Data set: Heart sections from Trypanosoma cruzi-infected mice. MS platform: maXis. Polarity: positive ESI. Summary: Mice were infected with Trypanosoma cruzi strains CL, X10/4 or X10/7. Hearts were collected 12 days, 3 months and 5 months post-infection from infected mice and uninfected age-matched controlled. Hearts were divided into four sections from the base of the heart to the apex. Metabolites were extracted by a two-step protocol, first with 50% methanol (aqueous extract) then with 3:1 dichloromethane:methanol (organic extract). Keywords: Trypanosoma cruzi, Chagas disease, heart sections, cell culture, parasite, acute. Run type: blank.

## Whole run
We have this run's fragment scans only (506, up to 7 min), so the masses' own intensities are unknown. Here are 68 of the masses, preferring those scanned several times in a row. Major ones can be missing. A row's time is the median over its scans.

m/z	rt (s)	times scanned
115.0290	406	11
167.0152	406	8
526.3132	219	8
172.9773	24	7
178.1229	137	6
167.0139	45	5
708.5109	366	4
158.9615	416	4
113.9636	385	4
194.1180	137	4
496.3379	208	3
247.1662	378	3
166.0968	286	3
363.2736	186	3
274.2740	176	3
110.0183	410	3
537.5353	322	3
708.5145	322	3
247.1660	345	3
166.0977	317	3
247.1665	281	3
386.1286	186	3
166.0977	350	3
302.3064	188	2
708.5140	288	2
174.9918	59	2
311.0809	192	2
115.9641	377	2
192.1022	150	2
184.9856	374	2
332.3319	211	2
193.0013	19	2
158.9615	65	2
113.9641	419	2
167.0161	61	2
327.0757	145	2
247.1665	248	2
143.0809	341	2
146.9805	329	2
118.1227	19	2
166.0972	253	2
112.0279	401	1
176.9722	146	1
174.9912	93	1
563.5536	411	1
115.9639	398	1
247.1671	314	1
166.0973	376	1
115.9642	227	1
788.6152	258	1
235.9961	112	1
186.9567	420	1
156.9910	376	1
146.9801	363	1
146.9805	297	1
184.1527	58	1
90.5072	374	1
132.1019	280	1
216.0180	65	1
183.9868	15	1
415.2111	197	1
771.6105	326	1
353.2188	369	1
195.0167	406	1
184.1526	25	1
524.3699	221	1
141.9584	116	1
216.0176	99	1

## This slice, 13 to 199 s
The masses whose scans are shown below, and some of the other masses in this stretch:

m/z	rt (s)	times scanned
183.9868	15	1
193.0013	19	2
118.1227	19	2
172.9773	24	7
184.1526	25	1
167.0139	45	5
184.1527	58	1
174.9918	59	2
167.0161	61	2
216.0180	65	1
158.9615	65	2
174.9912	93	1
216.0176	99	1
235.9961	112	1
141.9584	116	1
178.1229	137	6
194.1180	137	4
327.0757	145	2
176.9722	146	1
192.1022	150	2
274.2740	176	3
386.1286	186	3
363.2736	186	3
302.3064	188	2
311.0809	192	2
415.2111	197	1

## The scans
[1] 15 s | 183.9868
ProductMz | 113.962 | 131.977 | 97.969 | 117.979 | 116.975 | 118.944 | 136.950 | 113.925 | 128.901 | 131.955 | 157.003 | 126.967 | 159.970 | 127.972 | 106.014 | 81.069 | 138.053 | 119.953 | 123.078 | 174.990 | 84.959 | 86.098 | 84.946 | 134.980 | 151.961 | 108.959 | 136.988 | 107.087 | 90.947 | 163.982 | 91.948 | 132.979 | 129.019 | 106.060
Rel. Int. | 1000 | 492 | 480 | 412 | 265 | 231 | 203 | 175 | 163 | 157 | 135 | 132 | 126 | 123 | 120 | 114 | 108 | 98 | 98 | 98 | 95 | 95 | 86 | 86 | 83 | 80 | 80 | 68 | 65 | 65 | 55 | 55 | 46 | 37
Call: Likely inorganic or metal-containing ion. A better scan would help confirm this.

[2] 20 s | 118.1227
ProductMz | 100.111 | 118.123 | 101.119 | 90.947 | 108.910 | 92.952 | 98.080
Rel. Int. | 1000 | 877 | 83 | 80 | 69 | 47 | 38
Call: C6H16NO+; most likely C6H15NO as [M+H]+. No structure assigned. A better scan would help confirm this.
Chance of each structure for C6H15NO [M+H]+:
- 0.34 N,N-Diethylethanolamine, CCN(CC)CCO
- 0.66 not listed
Fragment ions:
- 100.111: C6H14N+
- 118.123: C6H16NO+ (precursor)

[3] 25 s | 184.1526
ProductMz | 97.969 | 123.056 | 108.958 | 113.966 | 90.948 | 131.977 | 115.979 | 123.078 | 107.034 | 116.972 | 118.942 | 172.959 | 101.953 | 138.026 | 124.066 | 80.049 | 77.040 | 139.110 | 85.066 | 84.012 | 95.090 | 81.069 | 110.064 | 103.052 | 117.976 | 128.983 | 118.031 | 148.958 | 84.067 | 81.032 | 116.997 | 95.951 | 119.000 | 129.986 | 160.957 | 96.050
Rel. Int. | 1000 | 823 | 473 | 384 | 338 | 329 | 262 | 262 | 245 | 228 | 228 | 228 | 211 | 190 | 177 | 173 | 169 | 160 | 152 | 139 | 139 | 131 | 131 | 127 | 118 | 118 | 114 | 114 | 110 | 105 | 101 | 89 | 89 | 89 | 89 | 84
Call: Likely inorganic or metal-containing ion. A better scan would help confirm this.

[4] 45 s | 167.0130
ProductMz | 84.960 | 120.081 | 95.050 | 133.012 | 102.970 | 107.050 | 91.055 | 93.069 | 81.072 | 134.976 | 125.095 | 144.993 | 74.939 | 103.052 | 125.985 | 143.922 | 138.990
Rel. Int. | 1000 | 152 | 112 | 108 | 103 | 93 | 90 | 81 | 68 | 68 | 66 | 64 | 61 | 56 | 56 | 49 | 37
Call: Reads as calcium adduct ion (CaC5H7N2O2+). A better scan would help confirm this.

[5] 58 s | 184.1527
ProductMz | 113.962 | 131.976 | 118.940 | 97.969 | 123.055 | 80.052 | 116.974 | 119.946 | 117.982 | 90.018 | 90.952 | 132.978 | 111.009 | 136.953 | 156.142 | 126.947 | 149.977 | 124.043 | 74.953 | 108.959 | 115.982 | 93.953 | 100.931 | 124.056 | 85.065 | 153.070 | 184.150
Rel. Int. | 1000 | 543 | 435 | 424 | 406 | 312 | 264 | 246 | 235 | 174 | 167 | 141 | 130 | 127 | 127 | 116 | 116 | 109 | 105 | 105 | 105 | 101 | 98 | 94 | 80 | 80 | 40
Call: Likely inorganic or metal-containing ion. A better scan would help confirm this.

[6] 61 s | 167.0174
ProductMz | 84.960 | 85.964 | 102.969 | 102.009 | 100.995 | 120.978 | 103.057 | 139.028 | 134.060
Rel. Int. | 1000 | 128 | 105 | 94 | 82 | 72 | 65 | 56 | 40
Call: Likely inorganic or metal-containing ion.

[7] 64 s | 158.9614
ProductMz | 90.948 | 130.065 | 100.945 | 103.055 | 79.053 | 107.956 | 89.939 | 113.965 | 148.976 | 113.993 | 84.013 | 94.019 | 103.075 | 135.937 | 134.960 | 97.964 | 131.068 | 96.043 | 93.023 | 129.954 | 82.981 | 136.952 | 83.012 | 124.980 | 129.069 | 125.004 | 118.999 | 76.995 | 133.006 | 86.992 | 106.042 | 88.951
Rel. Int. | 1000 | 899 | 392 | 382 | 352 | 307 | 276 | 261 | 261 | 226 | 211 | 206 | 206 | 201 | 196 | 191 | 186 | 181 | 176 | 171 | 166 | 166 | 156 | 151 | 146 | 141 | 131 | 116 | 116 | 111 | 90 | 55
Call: Likely salt cluster ion. A better scan would help confirm this.

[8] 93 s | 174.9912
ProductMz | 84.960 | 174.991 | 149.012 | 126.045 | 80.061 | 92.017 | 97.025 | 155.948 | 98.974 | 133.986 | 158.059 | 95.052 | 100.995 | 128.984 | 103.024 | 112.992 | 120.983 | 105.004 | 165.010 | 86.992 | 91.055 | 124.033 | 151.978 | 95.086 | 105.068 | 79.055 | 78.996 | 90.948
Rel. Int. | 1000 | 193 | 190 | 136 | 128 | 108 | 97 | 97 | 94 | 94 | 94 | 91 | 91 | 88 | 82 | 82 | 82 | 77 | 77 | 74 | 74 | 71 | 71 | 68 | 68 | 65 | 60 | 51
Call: Likely inorganic or metal-containing ion. A better scan would help confirm this.

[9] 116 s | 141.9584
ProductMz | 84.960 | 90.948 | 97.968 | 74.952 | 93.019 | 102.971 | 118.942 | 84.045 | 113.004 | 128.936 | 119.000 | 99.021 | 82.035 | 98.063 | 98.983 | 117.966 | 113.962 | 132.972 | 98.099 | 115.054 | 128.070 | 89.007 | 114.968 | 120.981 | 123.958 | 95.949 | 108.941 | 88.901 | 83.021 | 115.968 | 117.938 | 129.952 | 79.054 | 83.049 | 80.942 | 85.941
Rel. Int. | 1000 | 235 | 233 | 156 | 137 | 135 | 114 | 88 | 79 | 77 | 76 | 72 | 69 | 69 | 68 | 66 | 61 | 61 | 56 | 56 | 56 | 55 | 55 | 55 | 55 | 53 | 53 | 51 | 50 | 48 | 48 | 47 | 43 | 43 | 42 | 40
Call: Likely inorganic or metal-containing ion. A better scan would help confirm this.

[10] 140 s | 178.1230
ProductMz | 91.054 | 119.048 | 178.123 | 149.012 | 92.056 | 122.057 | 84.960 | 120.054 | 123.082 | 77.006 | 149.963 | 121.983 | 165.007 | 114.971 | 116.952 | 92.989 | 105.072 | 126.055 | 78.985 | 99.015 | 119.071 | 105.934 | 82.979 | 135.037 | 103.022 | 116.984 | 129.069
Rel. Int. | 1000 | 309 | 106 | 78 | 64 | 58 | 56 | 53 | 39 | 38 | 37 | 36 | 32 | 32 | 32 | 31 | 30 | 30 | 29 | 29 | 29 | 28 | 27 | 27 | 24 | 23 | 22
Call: Composition C11H16NO+; not identified further. A better scan would help confirm this.
Fragment ions:
- 91.054: C7H7+
- 119.048: C8H7O+
- 178.123: C11H16NO+ (precursor)

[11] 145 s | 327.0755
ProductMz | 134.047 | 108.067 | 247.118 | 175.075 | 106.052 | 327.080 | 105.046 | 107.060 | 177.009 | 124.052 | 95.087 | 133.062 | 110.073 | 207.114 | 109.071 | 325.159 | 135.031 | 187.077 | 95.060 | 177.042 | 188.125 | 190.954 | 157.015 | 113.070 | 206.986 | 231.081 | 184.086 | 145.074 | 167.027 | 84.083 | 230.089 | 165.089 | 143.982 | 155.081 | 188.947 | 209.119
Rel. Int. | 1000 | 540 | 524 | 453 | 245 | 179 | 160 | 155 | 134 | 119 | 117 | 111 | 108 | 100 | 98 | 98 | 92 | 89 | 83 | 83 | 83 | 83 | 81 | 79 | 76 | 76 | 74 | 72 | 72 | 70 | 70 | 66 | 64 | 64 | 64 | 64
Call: Mass differences fit SO3 to 247.118. Low-mass fragments fit 95.087 C7H11+. Tentative formulas, best first: C12H15N4O5S+, score 0.39. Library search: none.

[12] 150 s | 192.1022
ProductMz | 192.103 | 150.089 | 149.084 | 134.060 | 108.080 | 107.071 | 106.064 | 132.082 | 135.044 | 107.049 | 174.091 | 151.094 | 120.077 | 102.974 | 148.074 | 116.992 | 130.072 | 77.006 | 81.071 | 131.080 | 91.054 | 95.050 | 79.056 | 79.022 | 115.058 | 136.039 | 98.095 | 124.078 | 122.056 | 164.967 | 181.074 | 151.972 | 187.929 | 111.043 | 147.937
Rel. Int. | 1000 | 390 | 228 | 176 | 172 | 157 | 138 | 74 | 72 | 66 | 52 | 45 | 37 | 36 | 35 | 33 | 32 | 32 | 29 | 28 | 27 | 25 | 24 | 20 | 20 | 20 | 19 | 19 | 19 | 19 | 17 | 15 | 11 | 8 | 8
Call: Composition C11H14NO2+; not identified further. Likely class: Pyridines and derivatives.
Fragment ions:
- 79.056: C6H7+
- 81.071: C6H9+
- 91.054: C7H7+
- 95.050: C6H7O+
- 106.064: C7H8N+
- 107.049: C7H7O+
- 108.080: C7H10N+
- 132.082: C9H10N+
- 134.060: C8H8NO+
- 135.044: C8H7O2+
- 136.039: C7H6NO2+
- 174.091: C11H12NO+
- 192.103: C11H14NO2+ (precursor)

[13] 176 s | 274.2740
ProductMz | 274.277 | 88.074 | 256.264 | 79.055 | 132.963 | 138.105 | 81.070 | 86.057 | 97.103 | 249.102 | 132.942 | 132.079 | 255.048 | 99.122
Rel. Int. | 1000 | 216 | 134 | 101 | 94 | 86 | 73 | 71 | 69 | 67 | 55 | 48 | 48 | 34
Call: Composition C16H36NO2+; not identified further. A better scan would help confirm this.

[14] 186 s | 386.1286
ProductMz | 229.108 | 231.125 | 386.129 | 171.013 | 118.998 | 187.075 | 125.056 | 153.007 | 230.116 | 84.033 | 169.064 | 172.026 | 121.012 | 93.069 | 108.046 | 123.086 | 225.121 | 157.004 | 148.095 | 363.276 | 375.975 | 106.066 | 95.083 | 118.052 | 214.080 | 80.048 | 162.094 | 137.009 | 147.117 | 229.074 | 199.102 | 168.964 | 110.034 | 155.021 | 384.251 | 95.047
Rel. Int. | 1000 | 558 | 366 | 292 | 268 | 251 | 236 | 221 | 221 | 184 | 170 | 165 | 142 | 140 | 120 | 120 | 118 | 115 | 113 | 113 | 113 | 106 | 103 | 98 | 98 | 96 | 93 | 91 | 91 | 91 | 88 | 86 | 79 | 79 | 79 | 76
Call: C18H20N5O3S+; most likely C18H19N5O3S as [M+H]+. No structure assigned. A better scan would help confirm this.
Fragment ions:
- 93.069: C7H9+
- 106.066: C7H8N+
- 110.034: C4H4N3O+
- 121.012: C7H5S+
- 137.009: C4HN4O2+
- 147.117: C11H15+
- 155.021: C4H3N4O3+
- 187.075: C12H11O2+
- 199.102: C8H15N4S+
- 229.108: C12H13N4O+
- 231.125: C12H15N4O+
- 386.129: C18H20N5O3S+ (precursor)

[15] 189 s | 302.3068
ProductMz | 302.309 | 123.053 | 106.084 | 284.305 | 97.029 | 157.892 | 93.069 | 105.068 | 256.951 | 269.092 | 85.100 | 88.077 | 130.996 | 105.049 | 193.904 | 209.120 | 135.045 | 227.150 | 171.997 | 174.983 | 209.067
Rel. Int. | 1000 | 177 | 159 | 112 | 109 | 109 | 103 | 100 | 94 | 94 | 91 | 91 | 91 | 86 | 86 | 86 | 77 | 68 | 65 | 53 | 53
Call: Ion formula probably C18H40NO2+. A better scan would help confirm this.

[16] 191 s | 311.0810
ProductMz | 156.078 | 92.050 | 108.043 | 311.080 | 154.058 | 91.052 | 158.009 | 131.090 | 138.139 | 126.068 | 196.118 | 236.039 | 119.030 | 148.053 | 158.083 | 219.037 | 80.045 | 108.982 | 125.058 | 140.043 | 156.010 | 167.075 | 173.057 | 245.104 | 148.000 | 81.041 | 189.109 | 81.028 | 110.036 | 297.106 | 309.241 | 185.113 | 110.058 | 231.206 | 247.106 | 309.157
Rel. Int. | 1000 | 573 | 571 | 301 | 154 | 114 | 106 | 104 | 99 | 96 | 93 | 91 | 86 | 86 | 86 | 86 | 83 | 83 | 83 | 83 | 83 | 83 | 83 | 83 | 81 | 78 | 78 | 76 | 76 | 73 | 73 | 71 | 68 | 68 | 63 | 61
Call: Likely Sulfadimethoxine, COc1cc(NS(=O)(=O)c2ccc(N)cc2)nc(OC)n1 (C12H14N4O4S, [M+H]+). Likely class: Benzene and substituted derivatives.
Chance of each structure for C12H14N4O4S [M+H]+:
- 0.80 Sulfadimethoxine, COc1cc(NS(=O)(=O)c2ccc(N)cc2)nc(OC)n1
- 0.09 Sulfadoxine, COc1ncnc(NS(=O)(=O)c2ccc(N)cc2)c1OC
- 0.07 sulphamoprine, COc1cc(OC)nc(NS(=O)(=O)c2ccc(N)cc2)n1
- 0.04 not listed
Fragment ions:
- 91.052: C2H7N2O2+
- 92.050: C6H6N+ from *c1ccc(N)cc1
- 110.036: C4H4N3O+
- 148.053: C4H10N3OS+
- 156.078: C6H10N3O2+ from *Nc1cc(OC)nc(OC)n1
- 173.057: C6H9N2O4+
- 236.039: C11H10NO3S+
- 245.104: C12H13N4O2+
- 311.080: C12H15N4O4S+ (precursor)

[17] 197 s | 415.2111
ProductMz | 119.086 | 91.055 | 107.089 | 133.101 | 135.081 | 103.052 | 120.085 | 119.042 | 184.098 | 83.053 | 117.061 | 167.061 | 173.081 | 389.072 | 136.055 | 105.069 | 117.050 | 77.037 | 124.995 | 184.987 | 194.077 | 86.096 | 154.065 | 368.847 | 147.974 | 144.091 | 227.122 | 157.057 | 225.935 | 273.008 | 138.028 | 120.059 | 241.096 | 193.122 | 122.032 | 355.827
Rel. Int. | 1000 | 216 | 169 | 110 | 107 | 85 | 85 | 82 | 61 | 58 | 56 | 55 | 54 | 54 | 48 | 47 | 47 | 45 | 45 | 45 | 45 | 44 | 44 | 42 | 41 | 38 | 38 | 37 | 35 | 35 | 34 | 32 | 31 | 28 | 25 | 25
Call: C24H31O6+; most likely C24H30O6 as [M+H]+. No structure assigned.
Fragment ions:
- 77.037: C6H5+
- 91.055: C7H7+
- 105.069: C8H9+
- 119.086: C9H11+
- 133.101: C10H13+
- 135.081: C9H11O+
- 173.081: C8H13O4+

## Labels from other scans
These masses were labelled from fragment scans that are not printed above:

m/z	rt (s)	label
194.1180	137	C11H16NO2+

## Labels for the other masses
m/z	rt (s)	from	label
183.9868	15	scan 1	probably an inorganic or metal-containing ion
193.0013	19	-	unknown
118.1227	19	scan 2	probably C6H15NO [M+H]+
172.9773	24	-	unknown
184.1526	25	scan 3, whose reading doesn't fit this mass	unknown
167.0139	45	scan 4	probably a calcium adduct ion
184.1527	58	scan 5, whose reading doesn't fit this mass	unknown
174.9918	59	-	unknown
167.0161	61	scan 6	probably an inorganic or metal-containing ion
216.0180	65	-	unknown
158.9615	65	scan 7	probably a salt cluster ion
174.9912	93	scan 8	probably an inorganic or metal-containing ion
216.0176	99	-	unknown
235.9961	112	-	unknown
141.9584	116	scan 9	probably an inorganic or metal-containing ion
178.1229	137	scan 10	probably C11H16NO+
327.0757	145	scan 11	unknown
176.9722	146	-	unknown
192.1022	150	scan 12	C11H14NO2+
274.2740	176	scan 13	probably C16H36NO2+
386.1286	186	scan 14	probably C18H19N5O3S [M+H]+
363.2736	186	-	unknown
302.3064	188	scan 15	tentatively C18H40NO2+
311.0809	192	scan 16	likely Sulfadimethoxine, C12H14N4O4S [M+H]+, often an added standard
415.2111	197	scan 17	probably C24H30O6 [M+H]+